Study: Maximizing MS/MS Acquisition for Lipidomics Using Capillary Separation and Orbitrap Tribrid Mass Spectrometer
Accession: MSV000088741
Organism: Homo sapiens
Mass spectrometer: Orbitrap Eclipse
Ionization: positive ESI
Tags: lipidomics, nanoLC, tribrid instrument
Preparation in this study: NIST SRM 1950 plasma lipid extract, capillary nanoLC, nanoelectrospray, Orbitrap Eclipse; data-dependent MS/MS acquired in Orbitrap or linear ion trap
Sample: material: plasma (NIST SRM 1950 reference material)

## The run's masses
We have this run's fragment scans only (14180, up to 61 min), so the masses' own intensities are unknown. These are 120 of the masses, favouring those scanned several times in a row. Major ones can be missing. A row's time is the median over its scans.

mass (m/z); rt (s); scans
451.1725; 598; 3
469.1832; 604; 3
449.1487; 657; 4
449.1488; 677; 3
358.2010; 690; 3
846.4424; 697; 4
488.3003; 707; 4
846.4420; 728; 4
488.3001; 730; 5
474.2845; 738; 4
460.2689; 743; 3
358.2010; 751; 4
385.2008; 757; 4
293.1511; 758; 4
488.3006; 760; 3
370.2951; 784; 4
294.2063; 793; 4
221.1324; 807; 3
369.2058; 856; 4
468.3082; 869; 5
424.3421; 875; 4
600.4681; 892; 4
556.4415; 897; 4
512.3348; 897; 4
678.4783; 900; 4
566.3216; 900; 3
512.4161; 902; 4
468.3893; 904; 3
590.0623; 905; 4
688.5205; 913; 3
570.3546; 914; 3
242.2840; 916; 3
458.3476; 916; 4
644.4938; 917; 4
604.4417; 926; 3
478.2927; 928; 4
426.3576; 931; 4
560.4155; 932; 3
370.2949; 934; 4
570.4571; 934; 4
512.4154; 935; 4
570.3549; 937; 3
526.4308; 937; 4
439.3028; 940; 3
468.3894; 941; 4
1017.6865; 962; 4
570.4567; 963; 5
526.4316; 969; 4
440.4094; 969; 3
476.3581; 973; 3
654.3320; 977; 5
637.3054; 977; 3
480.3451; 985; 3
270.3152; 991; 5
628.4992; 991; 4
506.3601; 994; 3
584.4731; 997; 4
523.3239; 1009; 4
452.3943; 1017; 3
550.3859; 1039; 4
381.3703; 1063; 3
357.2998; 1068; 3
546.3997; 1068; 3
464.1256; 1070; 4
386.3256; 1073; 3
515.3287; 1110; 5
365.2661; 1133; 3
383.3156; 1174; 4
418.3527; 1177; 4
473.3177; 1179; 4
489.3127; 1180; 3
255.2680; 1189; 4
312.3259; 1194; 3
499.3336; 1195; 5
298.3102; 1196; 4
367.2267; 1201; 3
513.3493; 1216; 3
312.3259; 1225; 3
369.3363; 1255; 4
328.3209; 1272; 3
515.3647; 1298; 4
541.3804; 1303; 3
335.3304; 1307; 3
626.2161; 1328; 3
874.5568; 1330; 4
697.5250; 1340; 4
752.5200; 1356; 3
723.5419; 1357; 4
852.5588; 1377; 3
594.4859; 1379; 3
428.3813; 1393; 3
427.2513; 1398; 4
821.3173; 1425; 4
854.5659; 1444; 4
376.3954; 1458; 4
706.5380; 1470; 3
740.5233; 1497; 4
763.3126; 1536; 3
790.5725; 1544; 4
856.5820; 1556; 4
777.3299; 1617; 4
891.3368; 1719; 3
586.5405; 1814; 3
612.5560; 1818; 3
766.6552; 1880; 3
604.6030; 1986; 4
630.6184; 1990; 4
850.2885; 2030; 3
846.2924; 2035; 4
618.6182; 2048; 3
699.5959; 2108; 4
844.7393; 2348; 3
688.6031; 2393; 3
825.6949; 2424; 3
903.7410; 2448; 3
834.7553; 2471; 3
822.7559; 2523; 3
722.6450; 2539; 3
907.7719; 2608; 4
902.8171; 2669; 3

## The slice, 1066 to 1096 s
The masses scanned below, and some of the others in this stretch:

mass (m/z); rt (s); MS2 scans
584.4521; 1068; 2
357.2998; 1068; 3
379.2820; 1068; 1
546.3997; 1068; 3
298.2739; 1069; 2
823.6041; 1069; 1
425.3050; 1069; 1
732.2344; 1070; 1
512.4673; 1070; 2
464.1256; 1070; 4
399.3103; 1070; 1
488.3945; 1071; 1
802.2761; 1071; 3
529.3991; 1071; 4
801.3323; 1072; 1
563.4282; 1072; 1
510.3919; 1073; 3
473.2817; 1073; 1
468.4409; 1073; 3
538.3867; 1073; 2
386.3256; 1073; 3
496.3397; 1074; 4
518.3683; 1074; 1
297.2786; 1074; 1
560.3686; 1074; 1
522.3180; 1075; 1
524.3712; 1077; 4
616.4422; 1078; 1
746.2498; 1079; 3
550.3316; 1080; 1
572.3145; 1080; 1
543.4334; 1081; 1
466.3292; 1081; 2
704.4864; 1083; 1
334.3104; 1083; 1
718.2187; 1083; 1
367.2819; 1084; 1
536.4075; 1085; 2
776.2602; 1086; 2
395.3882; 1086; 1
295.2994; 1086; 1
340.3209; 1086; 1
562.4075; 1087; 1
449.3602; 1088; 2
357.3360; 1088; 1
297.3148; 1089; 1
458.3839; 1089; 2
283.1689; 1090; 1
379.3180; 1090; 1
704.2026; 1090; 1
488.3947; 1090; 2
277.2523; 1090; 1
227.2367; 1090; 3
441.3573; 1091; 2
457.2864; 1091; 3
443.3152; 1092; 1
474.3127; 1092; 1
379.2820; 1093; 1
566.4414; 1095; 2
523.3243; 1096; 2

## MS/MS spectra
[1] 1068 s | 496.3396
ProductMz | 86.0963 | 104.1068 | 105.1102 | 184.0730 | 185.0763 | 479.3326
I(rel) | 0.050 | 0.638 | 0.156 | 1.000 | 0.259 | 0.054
Level 3: LPC 16:0 | C24H50NO7P | [M+H]+.
Fragment ions:
  m/z 86.0963 C5H12N+
  m/z 104.1068 C5H14NO+
  m/z 184.0730 C5H15NO4P+

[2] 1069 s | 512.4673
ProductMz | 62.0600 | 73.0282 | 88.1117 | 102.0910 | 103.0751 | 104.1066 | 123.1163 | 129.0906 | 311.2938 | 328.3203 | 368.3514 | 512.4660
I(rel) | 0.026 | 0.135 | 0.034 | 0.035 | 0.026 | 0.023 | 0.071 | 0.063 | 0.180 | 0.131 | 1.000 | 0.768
The ion is C31H62NO4+. (p = 0.97).
Fragment ions:
  m/z 73.0282 C3H5O2+
  m/z 123.1163 C9H15+
  m/z 129.0906 C7H13O2+
  m/z 311.2938 C20H39O2+
  m/z 328.3203 C20H42NO2+ loss of C11H20O2
  m/z 368.3514 C23H46NO2+ loss of C8H16O2
  m/z 512.4660 C31H62NO4+ (precursor)

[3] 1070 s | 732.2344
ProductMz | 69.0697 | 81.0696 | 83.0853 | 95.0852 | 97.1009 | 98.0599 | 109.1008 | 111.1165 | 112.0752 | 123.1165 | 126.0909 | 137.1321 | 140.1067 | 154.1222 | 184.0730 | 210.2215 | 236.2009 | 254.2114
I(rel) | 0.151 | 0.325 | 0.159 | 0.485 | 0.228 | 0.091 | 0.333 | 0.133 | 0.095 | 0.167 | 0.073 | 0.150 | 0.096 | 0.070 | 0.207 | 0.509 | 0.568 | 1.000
Level 4: C31H42NO19+.
Fragment ions:
  m/z 69.0697 C5H9+
  m/z 81.0696 C6H9+
  m/z 83.0853 C6H11+
  m/z 95.0852 C7H11+
  m/z 97.1009 C7H13+
  m/z 109.1008 C8H13+
  m/z 111.1165 C8H15+
  m/z 123.1165 C9H15+
  m/z 137.1321 C10H17+
  m/z 154.1222 C9H16NO+
  m/z 210.2215 C14H28N+
  m/z 236.2009 C15H26NO+
  m/z 254.2114 C15H28NO2+

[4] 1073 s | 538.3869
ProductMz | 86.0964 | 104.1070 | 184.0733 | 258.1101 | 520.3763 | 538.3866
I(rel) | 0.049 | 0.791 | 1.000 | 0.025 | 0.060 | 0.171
Lipid: LPC 19:0 (C27H56NO7P, [M+H]+).
Fragment ions:
  m/z 86.0964 C5H12N+
  m/z 104.1070 C5H14NO+
  m/z 184.0733 C5H15NO4P+
  m/z 520.3763 C27H55NO6P+ loss of H2O
  m/z 538.3866 C27H57NO7P+ (precursor)

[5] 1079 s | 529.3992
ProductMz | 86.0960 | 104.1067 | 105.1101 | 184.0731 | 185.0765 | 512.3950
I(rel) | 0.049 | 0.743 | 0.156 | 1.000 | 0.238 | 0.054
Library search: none. Candidate ion formulas, none certain: C32H53N2O4+ 0.27. By mass alone: 104.1067 C5H14NO+.

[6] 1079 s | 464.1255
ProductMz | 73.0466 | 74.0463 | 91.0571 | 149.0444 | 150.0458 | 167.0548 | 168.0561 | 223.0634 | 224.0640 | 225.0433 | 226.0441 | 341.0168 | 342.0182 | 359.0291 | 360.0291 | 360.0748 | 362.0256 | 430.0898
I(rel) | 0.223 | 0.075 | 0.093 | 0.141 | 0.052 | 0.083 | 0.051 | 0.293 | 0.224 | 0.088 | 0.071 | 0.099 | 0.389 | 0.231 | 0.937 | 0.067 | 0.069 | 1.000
Reads as siloxane background ion. A better scan would help confirm this. (p = 0.93)

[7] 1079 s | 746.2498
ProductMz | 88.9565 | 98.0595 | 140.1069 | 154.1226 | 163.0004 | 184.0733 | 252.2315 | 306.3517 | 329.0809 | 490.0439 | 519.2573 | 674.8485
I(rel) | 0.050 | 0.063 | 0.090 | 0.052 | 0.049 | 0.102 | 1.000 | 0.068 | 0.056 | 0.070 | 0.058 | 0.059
Best ion formula, uncertain: C32H44NO19+. (p = 0.51).
Fragment ions:
  m/z 98.0595 C5H8NO+
  m/z 140.1069 C8H14NO+
  m/z 154.1226 C9H16NO+
  m/z 252.2315 C16H30NO+
  m/z 329.0809 C21H13O4+
  m/z 490.0439 C17H16NO16+
  m/z 519.2573 C28H39O9+

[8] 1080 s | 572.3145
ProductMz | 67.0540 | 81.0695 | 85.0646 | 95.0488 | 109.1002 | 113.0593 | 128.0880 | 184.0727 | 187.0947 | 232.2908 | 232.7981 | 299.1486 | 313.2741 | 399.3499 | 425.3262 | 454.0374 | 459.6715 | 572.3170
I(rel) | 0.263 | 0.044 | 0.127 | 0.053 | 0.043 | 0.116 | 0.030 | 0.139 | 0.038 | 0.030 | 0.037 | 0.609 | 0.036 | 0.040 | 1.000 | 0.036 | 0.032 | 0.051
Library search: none. Candidate ion formulas, none certain: C32H47NO6P+ 0.21. By mass alone: 113.0593 C6H9O2+, 95.0488 C6H7O+, 85.0646 C5H9O+, 67.0540 C5H7+.

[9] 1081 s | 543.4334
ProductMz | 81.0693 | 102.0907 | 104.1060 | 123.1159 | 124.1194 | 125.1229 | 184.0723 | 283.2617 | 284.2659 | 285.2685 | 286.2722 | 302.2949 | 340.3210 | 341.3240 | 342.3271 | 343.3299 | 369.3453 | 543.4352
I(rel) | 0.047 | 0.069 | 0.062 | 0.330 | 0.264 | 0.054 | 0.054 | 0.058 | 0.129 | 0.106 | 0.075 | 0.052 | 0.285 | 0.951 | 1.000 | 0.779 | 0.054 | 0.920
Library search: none. Formula: undetermined. By mass alone: 123.1159 C9H15+, 102.0907 C5H12NO+.

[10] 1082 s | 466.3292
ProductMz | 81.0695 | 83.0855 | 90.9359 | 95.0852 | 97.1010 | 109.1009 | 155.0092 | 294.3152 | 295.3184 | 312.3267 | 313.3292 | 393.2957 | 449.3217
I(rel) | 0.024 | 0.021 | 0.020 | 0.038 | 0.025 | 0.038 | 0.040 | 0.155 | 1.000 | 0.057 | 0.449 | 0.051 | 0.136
Best ion formula, uncertain: C23H49NO6P+.

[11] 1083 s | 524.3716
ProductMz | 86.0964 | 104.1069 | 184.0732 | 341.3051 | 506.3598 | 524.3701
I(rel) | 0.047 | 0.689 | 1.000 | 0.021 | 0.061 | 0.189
[M+H]+ of LPC 18:0, C26H54NO7P (rule-based lipid annotation).
Fragment ions:
  m/z 86.0964 C5H12N+
  m/z 104.1069 C5H14NO+
  m/z 184.0732 C5H15NO4P+
  m/z 506.3598 C26H53NO6P+ loss of H2O
  m/z 524.3701 C26H55NO7P+ (precursor)

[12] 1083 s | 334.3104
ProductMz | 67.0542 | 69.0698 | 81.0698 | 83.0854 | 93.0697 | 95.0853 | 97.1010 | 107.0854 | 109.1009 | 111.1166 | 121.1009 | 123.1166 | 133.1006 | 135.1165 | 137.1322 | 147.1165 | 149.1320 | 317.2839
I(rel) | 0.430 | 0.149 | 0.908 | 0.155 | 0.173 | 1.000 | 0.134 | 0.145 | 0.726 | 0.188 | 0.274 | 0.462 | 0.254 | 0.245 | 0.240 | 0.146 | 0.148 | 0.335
The ion is C22H40NO+. (p = 1.00).
Fragment ions:
  m/z 67.0542 C5H7+
  m/z 69.0698 C5H9+
  m/z 81.0698 C6H9+
  m/z 83.0854 C6H11+
  m/z 93.0697 C7H9+
  m/z 95.0853 C7H11+
  m/z 97.1010 C7H13+
  m/z 107.0854 C8H11+
  m/z 109.1009 C8H13+
  m/z 111.1166 C8H15+
  m/z 121.1009 C9H13+
  m/z 123.1166 C9H15+
  m/z 133.1006 C10H13+
  m/z 135.1165 C10H15+ loss of C12H25NO
  m/z 137.1322 C10H17+ loss of C12H23NO
  m/z 147.1165 C11H15+ loss of C11H25NO
  m/z 149.1320 C11H17+ loss of C11H23NO
  m/z 317.2839 C22H37O+ loss of NH3

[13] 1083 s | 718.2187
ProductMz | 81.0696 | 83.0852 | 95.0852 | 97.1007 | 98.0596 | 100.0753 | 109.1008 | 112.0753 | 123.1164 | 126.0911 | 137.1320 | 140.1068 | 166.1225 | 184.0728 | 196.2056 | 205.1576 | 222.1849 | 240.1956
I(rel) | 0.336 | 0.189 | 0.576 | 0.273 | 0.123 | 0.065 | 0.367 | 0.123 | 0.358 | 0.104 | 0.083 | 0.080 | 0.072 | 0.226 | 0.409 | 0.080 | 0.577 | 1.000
The ion is best explained as C30H40NO19+.
Fragment ions:
  m/z 81.0696 C6H9+
  m/z 83.0852 C6H11+
  m/z 95.0852 C7H11+
  m/z 97.1007 C7H13+
  m/z 109.1008 C8H13+
  m/z 123.1164 C9H15+
  m/z 137.1320 C10H17+
  m/z 166.1225 C10H16NO+
  m/z 196.2056 C13H26N+
  m/z 205.1576 C14H21O+
  m/z 222.1849 C14H24NO+
  m/z 240.1956 C14H26NO2+

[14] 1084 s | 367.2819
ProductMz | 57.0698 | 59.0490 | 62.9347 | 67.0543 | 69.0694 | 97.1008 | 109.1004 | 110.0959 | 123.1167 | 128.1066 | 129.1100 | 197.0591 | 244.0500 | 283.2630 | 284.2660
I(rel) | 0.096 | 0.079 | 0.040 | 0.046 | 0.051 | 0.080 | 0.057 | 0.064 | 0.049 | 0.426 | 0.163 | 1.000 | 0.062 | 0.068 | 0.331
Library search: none. Formula: undetermined. By mass alone: 128.1066 C7H14NO+, 110.0959 C7H12N+, 109.1004 C8H13+, 97.1008 C7H13+, 69.0694 C5H9+, 59.0490 C3H7O+, 57.0698 C4H9+.

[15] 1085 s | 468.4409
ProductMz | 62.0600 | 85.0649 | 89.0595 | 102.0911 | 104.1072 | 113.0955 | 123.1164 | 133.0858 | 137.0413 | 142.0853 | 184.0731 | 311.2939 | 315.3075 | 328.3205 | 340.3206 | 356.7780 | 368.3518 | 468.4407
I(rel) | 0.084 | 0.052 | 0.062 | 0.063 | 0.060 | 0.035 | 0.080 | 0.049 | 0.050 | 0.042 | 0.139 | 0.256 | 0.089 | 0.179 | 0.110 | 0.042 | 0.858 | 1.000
[M+H]+ of C29H57NO3; probably CCCCCCCCCCCCCCCCCC(=O)OCCN1C(C)(C)CC(O)CC1(C)C or a near isomer. (p = 0.70).
Fragment ions:
  m/z 62.0600 C2H8NO+
  m/z 85.0649 C5H9O+
  m/z 102.0911 C5H12NO+
  m/z 104.1072 C5H14NO+
  m/z 113.0955 C7H13O+
  m/z 123.1164 C9H15+
  m/z 142.0853 C7H12NO2+
  m/z 311.2939 C20H39O2+ loss of C9H19NO
  m/z 328.3205 C20H42NO2+ loss of C9H16O
  m/z 340.3206 C21H42NO2+ loss of C8H16O
  m/z 368.3518 C23H46NO2+ loss of C6H12O
  m/z 468.4407 C29H58NO3+ (precursor)

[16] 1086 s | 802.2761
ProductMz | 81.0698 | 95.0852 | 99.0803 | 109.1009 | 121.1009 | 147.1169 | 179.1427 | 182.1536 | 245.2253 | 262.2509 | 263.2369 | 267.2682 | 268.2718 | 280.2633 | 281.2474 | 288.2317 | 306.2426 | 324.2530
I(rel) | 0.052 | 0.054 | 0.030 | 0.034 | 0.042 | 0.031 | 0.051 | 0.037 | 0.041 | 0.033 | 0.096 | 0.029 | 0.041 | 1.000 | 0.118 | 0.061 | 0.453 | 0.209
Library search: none. Formula: undetermined. By mass alone: 95.0852 C7H11+, 81.0698 C6H9+.

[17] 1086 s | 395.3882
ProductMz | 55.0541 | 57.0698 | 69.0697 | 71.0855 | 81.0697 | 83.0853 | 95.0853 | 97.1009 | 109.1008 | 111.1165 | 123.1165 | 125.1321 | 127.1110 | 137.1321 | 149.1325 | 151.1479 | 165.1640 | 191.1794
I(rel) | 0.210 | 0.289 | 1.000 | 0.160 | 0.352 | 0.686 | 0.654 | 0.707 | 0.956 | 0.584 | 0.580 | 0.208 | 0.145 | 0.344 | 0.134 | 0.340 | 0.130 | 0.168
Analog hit: FA 22:1 | [M+H]+ | delta +56.0626 | +C4H8. Formula C26H50O2, [M+H]+. Probably C4H8 more (longer chain); the site is not known. Treat the relationship as a lead only.
Fragment ions:
  m/z 55.0541 C4H7+
  m/z 57.0698 C4H9+
  m/z 69.0697 C5H9+
  m/z 71.0855 C5H11+
  m/z 81.0697 C6H9+
  m/z 83.0853 C6H11+
  m/z 95.0853 C7H11+
  m/z 97.1009 C7H13+
  m/z 109.1008 C8H13+
  m/z 111.1165 C8H15+
  m/z 123.1165 C9H15+
  m/z 125.1321 C9H17+
  m/z 127.1110 C8H15O+
  m/z 137.1321 C10H17+
  m/z 149.1325 C11H17+
  m/z 151.1479 C11H19+
  m/z 165.1640 C12H21+
  m/z 191.1794 C14H23+

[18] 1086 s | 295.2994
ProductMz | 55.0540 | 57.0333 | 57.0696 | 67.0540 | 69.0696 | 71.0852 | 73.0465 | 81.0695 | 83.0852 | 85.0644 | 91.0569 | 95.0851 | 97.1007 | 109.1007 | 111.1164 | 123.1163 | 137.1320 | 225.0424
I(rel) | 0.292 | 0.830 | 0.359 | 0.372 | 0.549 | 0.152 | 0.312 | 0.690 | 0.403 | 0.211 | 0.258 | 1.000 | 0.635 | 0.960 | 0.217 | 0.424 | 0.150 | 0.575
The ion is C20H39O+. (p = 0.99).
Fragment ions:
  m/z 55.0540 C4H7+
  m/z 57.0333 C3H5O+
  m/z 57.0696 C4H9+
  m/z 67.0540 C5H7+
  m/z 69.0696 C5H9+
  m/z 71.0852 C5H11+
  m/z 81.0695 C6H9+
  m/z 83.0852 C6H11+
  m/z 85.0644 C5H9O+
  m/z 95.0851 C7H11+
  m/z 97.1007 C7H13+ loss of C13H26O
  m/z 109.1007 C8H13+ loss of C12H26O
  m/z 111.1164 C8H15+ loss of C12H24O
  m/z 123.1163 C9H15+ loss of C11H24O
  m/z 137.1320 C10H17+ loss of C10H22O

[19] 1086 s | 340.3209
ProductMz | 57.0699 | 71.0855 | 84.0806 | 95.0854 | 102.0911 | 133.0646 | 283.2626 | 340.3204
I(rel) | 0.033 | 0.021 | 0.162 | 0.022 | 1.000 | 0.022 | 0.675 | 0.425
The ion is C21H42NO2+. (p = 0.97).
Fragment ions:
  m/z 84.0806 C5H10N+
  m/z 102.0911 C5H12NO+
  m/z 283.2626 C18H35O2+ loss of C3H7N
  m/z 340.3204 C21H42NO2+ (precursor)

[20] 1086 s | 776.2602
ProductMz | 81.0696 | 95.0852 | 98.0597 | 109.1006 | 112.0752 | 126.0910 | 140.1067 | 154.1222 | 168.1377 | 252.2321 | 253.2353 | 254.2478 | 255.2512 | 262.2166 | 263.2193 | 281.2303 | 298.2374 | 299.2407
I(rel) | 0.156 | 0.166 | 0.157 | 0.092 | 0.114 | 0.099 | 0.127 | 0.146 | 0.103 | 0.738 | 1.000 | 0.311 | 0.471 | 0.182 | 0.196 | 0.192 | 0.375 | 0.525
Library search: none. Formula: undetermined. By mass alone: 168.1377 C10H18NO+, 154.1222 C9H16NO+, 140.1067 C8H14NO+, 126.0910 C7H12NO+, 112.0752 C6H10NO+, 109.1006 C8H13+, 98.0597 C5H8NO+, 95.0852 C7H11+, 81.0696 C6H9+.

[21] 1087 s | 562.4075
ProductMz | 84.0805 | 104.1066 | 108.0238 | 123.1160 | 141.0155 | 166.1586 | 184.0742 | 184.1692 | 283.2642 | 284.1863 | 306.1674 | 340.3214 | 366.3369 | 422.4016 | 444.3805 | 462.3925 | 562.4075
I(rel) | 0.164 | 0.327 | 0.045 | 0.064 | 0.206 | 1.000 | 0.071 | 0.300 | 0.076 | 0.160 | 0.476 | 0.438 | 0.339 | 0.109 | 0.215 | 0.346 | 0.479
C31H57NNaO6+; most likely C31H57NO6 as [M+Na]+. No structure assigned. (p = 0.94). Likely class: Fatty Acyls.
Fragment ions:
  m/z 84.0805 C5H10N+
  m/z 104.1066 C5H14NO+
  m/z 123.1160 C9H15+
  m/z 141.0155 C4H6NaO4+
  m/z 166.1586 C11H20N+
  m/z 184.1692 C11H22NO+
  m/z 306.1674 C15H25NNaO4+
  m/z 366.3369 C23H44NO2+ loss of C8H13NaO4
  m/z 444.3805 C27H51NNaO2+ loss of C4H6O4
  m/z 462.3925 C29H52NO3+ loss of C2H5NaO3
  m/z 562.4075 C31H57NNaO6+ (precursor)
Ranked candidates for C31H57NO6 [M+Na]+:
  CCCCCCCCCCCCCCCC(=O)OCCN1C(C)(C)CC(OC(=O)CCC(=O)O)CC1(C)C (in silico), p=0.19
  none of these, p=0.81

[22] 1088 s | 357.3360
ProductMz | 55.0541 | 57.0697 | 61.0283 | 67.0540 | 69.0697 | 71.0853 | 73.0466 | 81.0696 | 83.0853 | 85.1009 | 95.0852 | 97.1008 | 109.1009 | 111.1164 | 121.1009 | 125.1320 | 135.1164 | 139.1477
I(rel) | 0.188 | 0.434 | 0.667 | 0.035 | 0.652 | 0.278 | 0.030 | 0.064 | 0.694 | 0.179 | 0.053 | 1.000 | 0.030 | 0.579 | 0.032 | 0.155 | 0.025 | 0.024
C22H45O3+; most likely C22H44O3 as [M+H]+. No structure assigned. (p = 0.97).
Fragment ions:
  m/z 55.0541 C4H7+
  m/z 57.0697 C4H9+
  m/z 61.0283 C2H5O2+
  m/z 69.0697 C5H9+
  m/z 71.0853 C5H11+
  m/z 81.0696 C6H9+
  m/z 83.0853 C6H11+
  m/z 85.1009 C6H13+
  m/z 95.0852 C7H11+
  m/z 97.1008 C7H13+
  m/z 111.1164 C8H15+
  m/z 125.1320 C9H17+
Ranked candidates for C22H44O3 [M+H]+:
  20-hydroxyicosyl acetate, CC(=O)OCCCCCCCCCCCCCCCCCCCCO, p=0.23
  none of these, p=0.77

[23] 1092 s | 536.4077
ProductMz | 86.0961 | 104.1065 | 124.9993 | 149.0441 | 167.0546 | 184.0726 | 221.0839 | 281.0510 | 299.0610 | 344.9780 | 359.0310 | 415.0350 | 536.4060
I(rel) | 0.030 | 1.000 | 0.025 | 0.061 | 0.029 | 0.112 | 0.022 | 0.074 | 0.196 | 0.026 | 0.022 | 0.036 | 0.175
C28H59NO6P+; most likely C28H58NO6P as [M+H]+. No structure assigned. (p = 0.88). Likely class: Glycerophospholipids.
Fragment ions:
  m/z 104.1065 C5H14NO+
  m/z 184.0726 C5H15NO4P+
  m/z 536.4060 C28H59NO6P+ (precursor)

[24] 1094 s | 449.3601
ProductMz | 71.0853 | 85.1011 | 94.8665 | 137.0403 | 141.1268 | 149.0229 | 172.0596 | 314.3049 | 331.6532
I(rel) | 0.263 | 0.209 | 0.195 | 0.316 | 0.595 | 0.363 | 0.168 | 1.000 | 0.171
The ion is C26H50NaO4+. This ion alone may not settle the call. Some main peaks are unassigned, so the spectrum may be mixed.

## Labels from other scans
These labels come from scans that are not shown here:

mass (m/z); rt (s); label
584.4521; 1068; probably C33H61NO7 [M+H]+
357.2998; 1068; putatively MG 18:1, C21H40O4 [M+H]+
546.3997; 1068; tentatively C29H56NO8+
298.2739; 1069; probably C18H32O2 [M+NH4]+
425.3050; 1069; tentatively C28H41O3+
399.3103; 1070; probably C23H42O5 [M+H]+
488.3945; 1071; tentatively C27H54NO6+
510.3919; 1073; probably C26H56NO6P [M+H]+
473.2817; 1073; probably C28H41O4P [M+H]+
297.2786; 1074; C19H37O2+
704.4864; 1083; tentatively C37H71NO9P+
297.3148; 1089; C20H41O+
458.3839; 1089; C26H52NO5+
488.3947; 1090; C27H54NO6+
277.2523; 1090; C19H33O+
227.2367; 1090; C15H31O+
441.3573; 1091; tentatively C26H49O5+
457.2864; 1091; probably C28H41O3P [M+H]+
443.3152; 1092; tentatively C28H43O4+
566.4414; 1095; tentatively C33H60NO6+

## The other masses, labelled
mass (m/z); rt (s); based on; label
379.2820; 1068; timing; probably [M+Na]+ of the molecule that gives 357.2998 (putatively MG 18:1)
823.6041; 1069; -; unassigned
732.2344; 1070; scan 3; C31H42NO19+
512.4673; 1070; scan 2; C31H62NO4+
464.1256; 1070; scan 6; probably a siloxane background ion
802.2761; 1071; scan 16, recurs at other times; unassigned (perhaps background, or a peak's tail)
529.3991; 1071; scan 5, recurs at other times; unassigned (perhaps background, or a peak's tail)
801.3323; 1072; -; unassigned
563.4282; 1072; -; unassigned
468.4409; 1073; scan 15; likely CCCCCCCCCCCCCCCCCC(=O)OCCN1C(C)(C)CC(O)CC1(C)C or an isomer, C29H57NO3 [M+H]+, usually a lab contaminant
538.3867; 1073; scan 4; LPC 19:0, C27H56NO7P [M+H]+
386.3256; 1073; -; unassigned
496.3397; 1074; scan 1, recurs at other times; LPC 16:0, C24H50NO7P [M+H]+ (perhaps background, or a peak's tail)
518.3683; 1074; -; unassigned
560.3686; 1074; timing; probably [M+Na]+ of the molecule that gives 538.3867 (LPC 19:0)
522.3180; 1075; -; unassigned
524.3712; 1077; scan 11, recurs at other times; LPC 18:0, C26H54NO7P [M+H]+ (perhaps background, or a peak's tail)
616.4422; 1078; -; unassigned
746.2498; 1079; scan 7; tentatively C32H44NO19+
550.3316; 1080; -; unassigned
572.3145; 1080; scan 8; unassigned
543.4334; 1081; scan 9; unassigned
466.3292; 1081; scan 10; tentatively C23H49NO6P+
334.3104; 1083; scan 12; C22H40NO+
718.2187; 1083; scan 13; C30H40NO19+
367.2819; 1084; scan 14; unassigned
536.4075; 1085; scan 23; probably C28H58NO6P [M+H]+
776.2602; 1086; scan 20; unassigned
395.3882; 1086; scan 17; probably C26H50O2 [M+H]+
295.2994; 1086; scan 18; C20H39O+
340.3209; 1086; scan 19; C21H42NO2+
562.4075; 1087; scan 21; probably C31H57NO6 [M+Na]+
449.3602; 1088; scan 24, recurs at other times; probably C26H50NaO4+ (the spectrum may be mixed) (perhaps background, or a peak's tail)
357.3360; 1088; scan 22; probably C22H44O3 [M+H]+
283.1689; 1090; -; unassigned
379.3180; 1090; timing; probably [M+Na]+ of the molecule that gives 357.3360 (C22H44O3)
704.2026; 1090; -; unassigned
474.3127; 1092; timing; probably [M+NH4]+ of the molecule that gives 457.2864 (C28H41O3P)
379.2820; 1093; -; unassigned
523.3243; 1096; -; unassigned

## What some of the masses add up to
- At 1068 s, 2 masses probably come from one molecule, putatively MG 18:1 (C21H40O4): 357.2998 [M+H]+ and 379.2820 [M+Na]+.
- At 1073 s, 2 masses probably come from one molecule, LPC 19:0 (C27H56NO7P): 538.3867 [M+H]+ and 560.3686 [M+Na]+.
- At 1088 s, 2 masses probably come from one molecule, C22H44O3: 357.3360 [M+H]+ and 379.3180 [M+Na]+.
- At 1091 s, 2 masses probably come from one molecule, C28H41O3P: 457.2864 [M+H]+ and 474.3127 [M+NH4]+.